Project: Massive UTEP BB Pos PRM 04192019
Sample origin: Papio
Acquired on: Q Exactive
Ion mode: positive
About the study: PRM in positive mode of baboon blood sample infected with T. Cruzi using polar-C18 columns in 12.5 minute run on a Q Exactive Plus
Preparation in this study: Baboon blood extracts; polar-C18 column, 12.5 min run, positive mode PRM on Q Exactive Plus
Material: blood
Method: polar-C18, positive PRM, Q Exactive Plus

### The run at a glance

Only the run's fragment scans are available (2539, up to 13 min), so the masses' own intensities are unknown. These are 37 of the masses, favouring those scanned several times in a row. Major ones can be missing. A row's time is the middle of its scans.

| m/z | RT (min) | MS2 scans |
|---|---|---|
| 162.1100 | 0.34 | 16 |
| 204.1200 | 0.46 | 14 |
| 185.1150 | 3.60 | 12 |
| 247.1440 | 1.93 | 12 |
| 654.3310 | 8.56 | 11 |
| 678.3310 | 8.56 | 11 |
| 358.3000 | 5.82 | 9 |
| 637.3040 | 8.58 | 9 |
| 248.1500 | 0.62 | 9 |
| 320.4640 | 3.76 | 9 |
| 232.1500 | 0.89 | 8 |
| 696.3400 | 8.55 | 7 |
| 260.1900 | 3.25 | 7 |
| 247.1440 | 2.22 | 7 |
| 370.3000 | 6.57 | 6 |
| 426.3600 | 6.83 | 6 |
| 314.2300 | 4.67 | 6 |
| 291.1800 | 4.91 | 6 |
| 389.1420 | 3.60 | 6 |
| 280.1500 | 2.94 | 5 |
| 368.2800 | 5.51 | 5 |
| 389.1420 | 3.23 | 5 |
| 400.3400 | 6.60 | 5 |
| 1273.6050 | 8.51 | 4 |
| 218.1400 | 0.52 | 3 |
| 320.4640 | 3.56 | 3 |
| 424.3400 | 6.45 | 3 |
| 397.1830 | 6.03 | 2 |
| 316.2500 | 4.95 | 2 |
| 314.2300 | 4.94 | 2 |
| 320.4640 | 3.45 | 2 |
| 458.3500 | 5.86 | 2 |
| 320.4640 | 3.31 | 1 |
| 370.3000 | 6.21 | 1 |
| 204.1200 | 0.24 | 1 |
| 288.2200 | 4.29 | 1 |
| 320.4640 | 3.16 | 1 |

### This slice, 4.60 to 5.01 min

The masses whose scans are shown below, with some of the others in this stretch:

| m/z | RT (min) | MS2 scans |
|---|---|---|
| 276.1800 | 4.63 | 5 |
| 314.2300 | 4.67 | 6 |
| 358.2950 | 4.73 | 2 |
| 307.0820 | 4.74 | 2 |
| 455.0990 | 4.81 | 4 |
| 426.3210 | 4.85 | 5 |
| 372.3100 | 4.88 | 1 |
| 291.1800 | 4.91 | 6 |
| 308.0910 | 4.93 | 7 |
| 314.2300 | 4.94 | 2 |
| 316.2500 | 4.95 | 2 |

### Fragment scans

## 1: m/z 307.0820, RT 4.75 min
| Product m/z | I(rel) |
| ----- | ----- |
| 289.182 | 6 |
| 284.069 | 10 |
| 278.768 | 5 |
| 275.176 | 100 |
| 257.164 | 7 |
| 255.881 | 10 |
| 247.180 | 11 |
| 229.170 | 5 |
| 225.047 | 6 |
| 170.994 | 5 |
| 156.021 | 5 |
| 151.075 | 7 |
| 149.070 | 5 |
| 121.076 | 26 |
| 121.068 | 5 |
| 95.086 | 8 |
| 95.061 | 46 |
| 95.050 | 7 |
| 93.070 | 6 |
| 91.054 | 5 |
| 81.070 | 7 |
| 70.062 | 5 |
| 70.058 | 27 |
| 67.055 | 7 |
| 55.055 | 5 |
Best ion formula, uncertain: C15H15O7+. The call may need more than this one scan.

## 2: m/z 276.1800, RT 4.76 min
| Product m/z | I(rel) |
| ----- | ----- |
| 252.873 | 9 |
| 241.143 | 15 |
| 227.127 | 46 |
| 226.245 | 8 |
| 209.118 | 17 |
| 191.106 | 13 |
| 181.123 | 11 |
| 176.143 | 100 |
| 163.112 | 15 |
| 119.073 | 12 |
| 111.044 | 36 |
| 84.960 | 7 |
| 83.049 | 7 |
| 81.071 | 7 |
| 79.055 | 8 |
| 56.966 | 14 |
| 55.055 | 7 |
Best ion formula, uncertain: C13H26NO5+. A better scan would help confirm this.
Assigned peaks: m/z 55.055 C4H7+ | m/z 79.055 C6H7+ | m/z 81.071 C6H9+ | m/z 83.049 C5H7O+ | m/z 111.044 C6H7O2+ | m/z 163.112 C11H15O+ | m/z 176.143 C12H18N+ | m/z 181.123 C11H17O2+ | m/z 191.106 C12H15O2+ | m/z 209.118 C12H17O3+ | m/z 227.127 C12H19O4+ | m/z 241.143 C13H21O4+ (loss of H2O + NH3)

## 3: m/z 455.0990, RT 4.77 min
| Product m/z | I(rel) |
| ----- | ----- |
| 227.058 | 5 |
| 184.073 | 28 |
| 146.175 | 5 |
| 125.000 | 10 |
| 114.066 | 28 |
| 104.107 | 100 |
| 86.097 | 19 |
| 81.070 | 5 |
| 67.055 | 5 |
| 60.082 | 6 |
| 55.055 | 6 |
Small ions: 104.107 C5H14NO+, 86.097 C5H12N+, 81.070 C6H9+, 67.055 C5H7+, 60.082 C3H10N+, 55.055 C4H7+. Often a marker: 104.107 (choline); isomers are possible. Formula: undetermined. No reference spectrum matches.

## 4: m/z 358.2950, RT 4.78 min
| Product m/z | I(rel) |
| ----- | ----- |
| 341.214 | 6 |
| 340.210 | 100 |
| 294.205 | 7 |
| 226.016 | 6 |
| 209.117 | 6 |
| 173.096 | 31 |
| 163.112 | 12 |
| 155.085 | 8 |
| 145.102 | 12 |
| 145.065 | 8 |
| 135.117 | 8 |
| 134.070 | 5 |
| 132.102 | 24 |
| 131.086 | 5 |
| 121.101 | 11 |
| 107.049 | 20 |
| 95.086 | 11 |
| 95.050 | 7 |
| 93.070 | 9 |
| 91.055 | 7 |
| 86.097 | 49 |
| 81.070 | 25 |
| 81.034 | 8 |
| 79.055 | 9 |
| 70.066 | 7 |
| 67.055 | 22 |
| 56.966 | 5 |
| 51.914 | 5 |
Best ion formula, uncertain: C20H40NO4+. A better scan would help confirm this.
Assigned peaks: m/z 67.055 C5H7+ | m/z 70.066 C4H8N+ | m/z 79.055 C6H7+ | m/z 81.034 C5H5O+ | m/z 81.070 C6H9+ | m/z 86.097 C5H12N+ | m/z 91.055 C7H7+ | m/z 93.070 C7H9+ | m/z 95.050 C6H7O+ | m/z 95.086 C7H11+ | m/z 107.049 C7H7O+ | m/z 121.101 C9H13+ | m/z 131.086 C10H11+ | m/z 132.102 C6H14NO2+ | m/z 135.117 C10H15+ | m/z 145.065 C10H9O+ | m/z 145.102 C11H13+ | m/z 155.085 C12H11+ | m/z 163.112 C11H15O+ | m/z 173.096 C12H13O+

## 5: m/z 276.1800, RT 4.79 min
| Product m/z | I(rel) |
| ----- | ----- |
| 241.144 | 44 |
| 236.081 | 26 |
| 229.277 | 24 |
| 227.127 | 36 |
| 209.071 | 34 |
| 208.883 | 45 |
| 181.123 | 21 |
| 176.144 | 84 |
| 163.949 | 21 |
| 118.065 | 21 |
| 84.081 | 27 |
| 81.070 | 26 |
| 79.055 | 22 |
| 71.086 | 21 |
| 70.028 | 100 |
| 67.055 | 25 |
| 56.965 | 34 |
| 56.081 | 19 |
Best ion formula, uncertain: C13H26NO5+. A better scan would help confirm this.
Assigned peaks: m/z 67.055 C5H7+ | m/z 70.028 C3H4NO+ | m/z 71.086 C5H11+ | m/z 79.055 C6H7+ | m/z 81.070 C6H9+ | m/z 84.081 C5H10N+ | m/z 118.065 C8H8N+ | m/z 176.144 C12H18N+ | m/z 181.123 C11H17O2+ | m/z 227.127 C12H19O4+ | m/z 241.144 C13H21O4+ (loss of H2O + NH3)

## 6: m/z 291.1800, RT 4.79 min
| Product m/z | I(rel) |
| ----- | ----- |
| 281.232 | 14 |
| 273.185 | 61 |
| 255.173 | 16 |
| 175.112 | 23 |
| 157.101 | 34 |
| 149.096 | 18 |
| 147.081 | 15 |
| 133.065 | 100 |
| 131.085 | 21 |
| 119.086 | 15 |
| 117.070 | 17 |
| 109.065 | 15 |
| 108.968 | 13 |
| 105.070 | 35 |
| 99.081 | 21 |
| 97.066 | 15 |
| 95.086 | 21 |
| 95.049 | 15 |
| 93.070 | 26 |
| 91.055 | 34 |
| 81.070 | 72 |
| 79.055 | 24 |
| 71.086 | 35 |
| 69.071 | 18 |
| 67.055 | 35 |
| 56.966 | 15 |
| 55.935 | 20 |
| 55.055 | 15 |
C14H27O6+; most likely C14H26O6 as [M+H]+. No structure assigned. A better scan would help confirm this.
Assigned peaks: m/z 55.055 C4H7+ | m/z 67.055 C5H7+ | m/z 69.071 C5H9+ | m/z 71.086 C5H11+ | m/z 79.055 C6H7+ | m/z 81.070 C6H9+ | m/z 91.055 C7H7+ | m/z 93.070 C7H9+ | m/z 95.049 C6H7O+ | m/z 95.086 C7H11+ | m/z 97.066 C6H9O+ | m/z 99.081 C6H11O+ | m/z 105.070 C8H9+ | m/z 109.065 C7H9O+ | m/z 117.070 C9H9+ | m/z 119.086 C9H11+ | m/z 131.085 C10H11+ | m/z 133.065 C9H9O+ | m/z 147.081 C10H11O+ | m/z 149.096 C10H13O+ | m/z 157.101 C12H13+ | m/z 175.112 C12H15O+
Ranked candidates for C14H26O6 [M+H]+: 33% 6-[2-(2-butoxyethoxy)ethoxy]-6-oxohexanoic acid, CCCCOCCOCCOC(=O)CCCCC(=O)O | 67% none of these

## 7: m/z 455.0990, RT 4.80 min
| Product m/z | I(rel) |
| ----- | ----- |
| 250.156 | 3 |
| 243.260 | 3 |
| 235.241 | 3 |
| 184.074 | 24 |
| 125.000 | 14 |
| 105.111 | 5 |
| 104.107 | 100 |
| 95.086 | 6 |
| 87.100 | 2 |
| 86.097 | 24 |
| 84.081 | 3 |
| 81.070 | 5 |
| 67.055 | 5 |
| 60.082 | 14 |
Small ions: 104.107 C5H14NO+, 95.086 C7H11+, 86.097 C5H12N+, 60.082 C3H10N+. Often a marker: 104.107 (choline); isomers are possible. Formula: undetermined. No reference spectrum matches.

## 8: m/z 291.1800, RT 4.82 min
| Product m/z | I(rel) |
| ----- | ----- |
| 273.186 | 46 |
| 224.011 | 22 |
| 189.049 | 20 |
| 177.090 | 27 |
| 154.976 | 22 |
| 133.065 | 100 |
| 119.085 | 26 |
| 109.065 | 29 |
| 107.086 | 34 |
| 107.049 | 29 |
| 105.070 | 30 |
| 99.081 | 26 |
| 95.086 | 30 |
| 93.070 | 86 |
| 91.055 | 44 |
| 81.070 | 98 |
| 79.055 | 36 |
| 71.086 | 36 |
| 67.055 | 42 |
C14H27O6+; most likely C14H26O6 as [M+H]+. No structure assigned. A better scan would help confirm this.
Assigned peaks: m/z 67.055 C5H7+ | m/z 71.086 C5H11+ | m/z 79.055 C6H7+ | m/z 81.070 C6H9+ | m/z 91.055 C7H7+ | m/z 93.070 C7H9+ | m/z 95.086 C7H11+ | m/z 99.081 C6H11O+ | m/z 105.070 C8H9+ | m/z 107.049 C7H7O+ | m/z 107.086 C8H11+ | m/z 109.065 C7H9O+ | m/z 119.085 C9H11+ | m/z 133.065 C9H9O+ | m/z 177.090 C11H13O2+
Ranked candidates for C14H26O6 [M+H]+: 38% 6-[2-(2-butoxyethoxy)ethoxy]-6-oxohexanoic acid, CCCCOCCOCCOC(=O)CCCCC(=O)O | 62% none of these

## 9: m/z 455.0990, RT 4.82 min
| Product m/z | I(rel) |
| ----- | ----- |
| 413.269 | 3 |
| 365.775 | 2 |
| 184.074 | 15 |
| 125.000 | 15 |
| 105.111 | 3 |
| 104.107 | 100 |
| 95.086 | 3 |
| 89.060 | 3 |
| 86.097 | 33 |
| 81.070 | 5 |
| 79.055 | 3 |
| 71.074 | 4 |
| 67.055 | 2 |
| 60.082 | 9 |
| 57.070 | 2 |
Small ions: 104.107 C5H14NO+, 86.097 C5H12N+, 60.082 C3H10N+. Often a marker: 104.107 (choline); isomers are possible. Formula: undetermined. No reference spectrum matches.

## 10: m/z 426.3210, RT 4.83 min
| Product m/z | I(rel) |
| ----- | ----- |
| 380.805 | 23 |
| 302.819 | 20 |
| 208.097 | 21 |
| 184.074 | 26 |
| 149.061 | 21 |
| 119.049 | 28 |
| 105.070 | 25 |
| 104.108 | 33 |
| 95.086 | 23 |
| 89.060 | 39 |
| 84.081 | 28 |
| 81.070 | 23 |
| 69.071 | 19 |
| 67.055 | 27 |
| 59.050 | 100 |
Best ion formula, uncertain: C24H44NO5+. A better scan would help confirm this.
Assigned peaks: m/z 59.050 C3H7O+ | m/z 67.055 C5H7+ | m/z 69.071 C5H9+ | m/z 81.070 C6H9+ | m/z 84.081 C5H10N+ | m/z 95.086 C7H11+ | m/z 104.108 C5H14NO+ | m/z 105.070 C8H9+ | m/z 119.049 C8H7O+ | m/z 149.061 C9H9O2+ | m/z 208.097 C11H14NO3+
Ranked candidates for C24H40O5 [M+NH4]+: 10% Muricholic acid, CC(CCC(=O)O)C1CCC2C3C(O)C(O)C4CC(O)CCC4(C)C3CCC12C | 90% none of these

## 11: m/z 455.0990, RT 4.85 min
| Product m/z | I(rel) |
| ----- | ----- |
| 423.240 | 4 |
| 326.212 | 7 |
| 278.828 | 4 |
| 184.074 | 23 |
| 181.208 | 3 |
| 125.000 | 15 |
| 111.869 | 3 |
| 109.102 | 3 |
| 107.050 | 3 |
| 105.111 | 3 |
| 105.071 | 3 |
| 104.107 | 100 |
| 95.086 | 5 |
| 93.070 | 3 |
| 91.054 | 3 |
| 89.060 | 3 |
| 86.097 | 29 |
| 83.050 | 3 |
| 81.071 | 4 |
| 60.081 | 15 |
Small ions: 104.107 C5H14NO+, 86.097 C5H12N+, 60.081 C3H10N+. Often a marker: 104.107 (choline); isomers are possible. Formula: undetermined. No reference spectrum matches.

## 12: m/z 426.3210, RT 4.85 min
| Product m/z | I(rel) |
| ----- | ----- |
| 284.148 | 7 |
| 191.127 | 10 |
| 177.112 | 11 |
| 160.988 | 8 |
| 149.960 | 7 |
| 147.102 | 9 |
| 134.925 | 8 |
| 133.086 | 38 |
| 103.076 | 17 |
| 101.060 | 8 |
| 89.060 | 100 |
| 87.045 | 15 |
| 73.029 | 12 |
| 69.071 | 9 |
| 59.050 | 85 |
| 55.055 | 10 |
Best ion formula, uncertain: C24H44NO5+.
Assigned peaks: m/z 55.055 C4H7+ | m/z 59.050 C3H7O+ | m/z 69.071 C5H9+ | m/z 73.029 C3H5O2+ | m/z 87.045 C4H7O2+ | m/z 101.060 C5H9O2+ | m/z 103.076 C5H11O2+ | m/z 147.102 C7H15O3+ | m/z 191.127 C9H19O4+ | m/z 284.148 C14H22NO5+

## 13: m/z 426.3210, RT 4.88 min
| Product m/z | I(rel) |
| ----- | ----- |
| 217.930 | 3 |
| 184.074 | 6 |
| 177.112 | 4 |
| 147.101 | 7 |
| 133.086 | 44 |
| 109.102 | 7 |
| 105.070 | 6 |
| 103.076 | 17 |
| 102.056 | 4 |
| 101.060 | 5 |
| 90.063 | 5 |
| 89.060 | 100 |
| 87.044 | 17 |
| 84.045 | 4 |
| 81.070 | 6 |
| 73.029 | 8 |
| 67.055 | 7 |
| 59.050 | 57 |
Best ion formula, uncertain: C24H44NO5+.
Assigned peaks: m/z 59.050 C3H7O+ | m/z 67.055 C5H7+ | m/z 73.029 C3H5O2+ | m/z 81.070 C6H9+ | m/z 84.045 C4H6NO+ | m/z 87.044 C4H7O2+ | m/z 101.060 C5H9O2+ | m/z 102.056 C4H8NO2+ | m/z 103.076 C5H11O2+ | m/z 105.070 C8H9+ | m/z 109.102 C8H13+ | m/z 147.101 C7H15O3+

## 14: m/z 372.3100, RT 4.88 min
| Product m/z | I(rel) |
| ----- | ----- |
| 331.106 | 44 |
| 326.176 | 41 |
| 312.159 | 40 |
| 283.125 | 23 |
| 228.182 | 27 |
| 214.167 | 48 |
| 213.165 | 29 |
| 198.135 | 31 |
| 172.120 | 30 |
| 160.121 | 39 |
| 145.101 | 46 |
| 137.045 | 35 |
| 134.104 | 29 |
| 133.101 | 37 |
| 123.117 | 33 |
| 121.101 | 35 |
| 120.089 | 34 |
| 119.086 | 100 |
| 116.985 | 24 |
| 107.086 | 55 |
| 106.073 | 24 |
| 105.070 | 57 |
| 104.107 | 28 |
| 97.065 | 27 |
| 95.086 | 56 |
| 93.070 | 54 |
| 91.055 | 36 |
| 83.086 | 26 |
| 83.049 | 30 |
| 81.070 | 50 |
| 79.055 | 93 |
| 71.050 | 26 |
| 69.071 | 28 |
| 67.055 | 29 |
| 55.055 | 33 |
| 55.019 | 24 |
Best ion formula, uncertain: C21H42NO4+.
Assigned peaks: m/z 55.019 C3H3O+ | m/z 55.055 C4H7+ | m/z 67.055 C5H7+ | m/z 69.071 C5H9+ | m/z 71.050 C4H7O+ | m/z 79.055 C6H7+ | m/z 81.070 C6H9+ | m/z 83.049 C5H7O+ | m/z 83.086 C6H11+ | m/z 91.055 C7H7+ | m/z 93.070 C7H9+ | m/z 95.086 C7H11+ | m/z 97.065 C6H9O+ | m/z 104.107 C5H14NO+ | m/z 105.070 C8H9+ | m/z 107.086 C8H11+ | m/z 119.086 C9H11+ | m/z 121.101 C9H13+ | m/z 123.117 C9H15+ | m/z 133.101 C10H13+ | m/z 145.101 C11H13+

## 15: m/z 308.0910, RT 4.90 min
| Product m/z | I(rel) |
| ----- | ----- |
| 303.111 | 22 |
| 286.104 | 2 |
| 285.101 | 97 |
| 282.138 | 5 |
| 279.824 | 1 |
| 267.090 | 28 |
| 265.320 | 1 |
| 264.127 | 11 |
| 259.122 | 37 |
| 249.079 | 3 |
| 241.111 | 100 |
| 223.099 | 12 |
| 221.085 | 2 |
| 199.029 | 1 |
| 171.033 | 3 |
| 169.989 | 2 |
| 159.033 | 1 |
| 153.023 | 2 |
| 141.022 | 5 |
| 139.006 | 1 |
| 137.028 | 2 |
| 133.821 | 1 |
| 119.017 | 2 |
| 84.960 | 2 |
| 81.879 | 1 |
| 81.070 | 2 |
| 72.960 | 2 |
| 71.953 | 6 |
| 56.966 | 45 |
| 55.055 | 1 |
Reads as metal adduct ion.

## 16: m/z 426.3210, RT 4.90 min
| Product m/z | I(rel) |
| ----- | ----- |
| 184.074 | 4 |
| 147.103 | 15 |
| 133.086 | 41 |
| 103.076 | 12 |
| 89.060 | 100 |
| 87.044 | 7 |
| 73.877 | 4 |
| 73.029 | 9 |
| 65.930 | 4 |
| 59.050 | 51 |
Best ion formula, uncertain: C24H44NO5+.
Assigned peaks: m/z 59.050 C3H7O+ | m/z 73.029 C3H5O2+ | m/z 87.044 C4H7O2+ | m/z 103.076 C5H11O2+ | m/z 147.103 C7H15O3+

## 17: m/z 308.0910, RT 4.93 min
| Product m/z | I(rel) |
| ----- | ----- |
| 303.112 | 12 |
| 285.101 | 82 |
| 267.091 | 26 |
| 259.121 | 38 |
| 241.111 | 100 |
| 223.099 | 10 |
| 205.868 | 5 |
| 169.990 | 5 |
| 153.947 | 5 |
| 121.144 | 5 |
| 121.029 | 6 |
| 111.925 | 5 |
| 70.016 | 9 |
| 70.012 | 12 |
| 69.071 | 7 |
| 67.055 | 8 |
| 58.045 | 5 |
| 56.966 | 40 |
Reads as metal adduct ion.

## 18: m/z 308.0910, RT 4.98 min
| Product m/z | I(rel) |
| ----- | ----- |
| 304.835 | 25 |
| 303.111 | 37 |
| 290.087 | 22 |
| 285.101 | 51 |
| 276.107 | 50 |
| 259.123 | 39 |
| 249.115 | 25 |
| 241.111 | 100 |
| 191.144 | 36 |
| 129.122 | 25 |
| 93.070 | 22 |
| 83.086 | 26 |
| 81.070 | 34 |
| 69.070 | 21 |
Small ions: 93.070 C7H9+, 83.086 C6H11+, 81.070 C6H9+, 69.070 C5H9+. Formula: undetermined. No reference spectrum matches.

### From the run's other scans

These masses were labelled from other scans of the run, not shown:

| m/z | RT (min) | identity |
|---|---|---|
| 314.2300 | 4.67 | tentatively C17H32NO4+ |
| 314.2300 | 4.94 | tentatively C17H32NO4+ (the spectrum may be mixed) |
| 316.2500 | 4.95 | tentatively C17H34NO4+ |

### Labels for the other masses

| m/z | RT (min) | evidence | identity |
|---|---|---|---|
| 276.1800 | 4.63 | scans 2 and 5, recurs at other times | tentatively C13H26NO5+ (perhaps background, or a peak's tail) |
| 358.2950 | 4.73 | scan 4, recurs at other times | tentatively C20H40NO4+ (perhaps background, or a peak's tail) |
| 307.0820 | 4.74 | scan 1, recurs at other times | tentatively C15H15O7+ (perhaps background, or a peak's tail) |
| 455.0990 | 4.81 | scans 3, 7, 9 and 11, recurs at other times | unlabelled (perhaps background, or a peak's tail) |
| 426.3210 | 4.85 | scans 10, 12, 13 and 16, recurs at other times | tentatively C24H44NO5+ (perhaps background, or a peak's tail) |
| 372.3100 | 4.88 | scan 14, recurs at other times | tentatively C21H42NO4+ (perhaps background, or a peak's tail) |
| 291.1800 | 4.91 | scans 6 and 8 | probably C14H26O6 [M+H]+ |
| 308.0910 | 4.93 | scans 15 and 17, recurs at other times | probably a metal adduct ion (perhaps background, or a peak's tail) |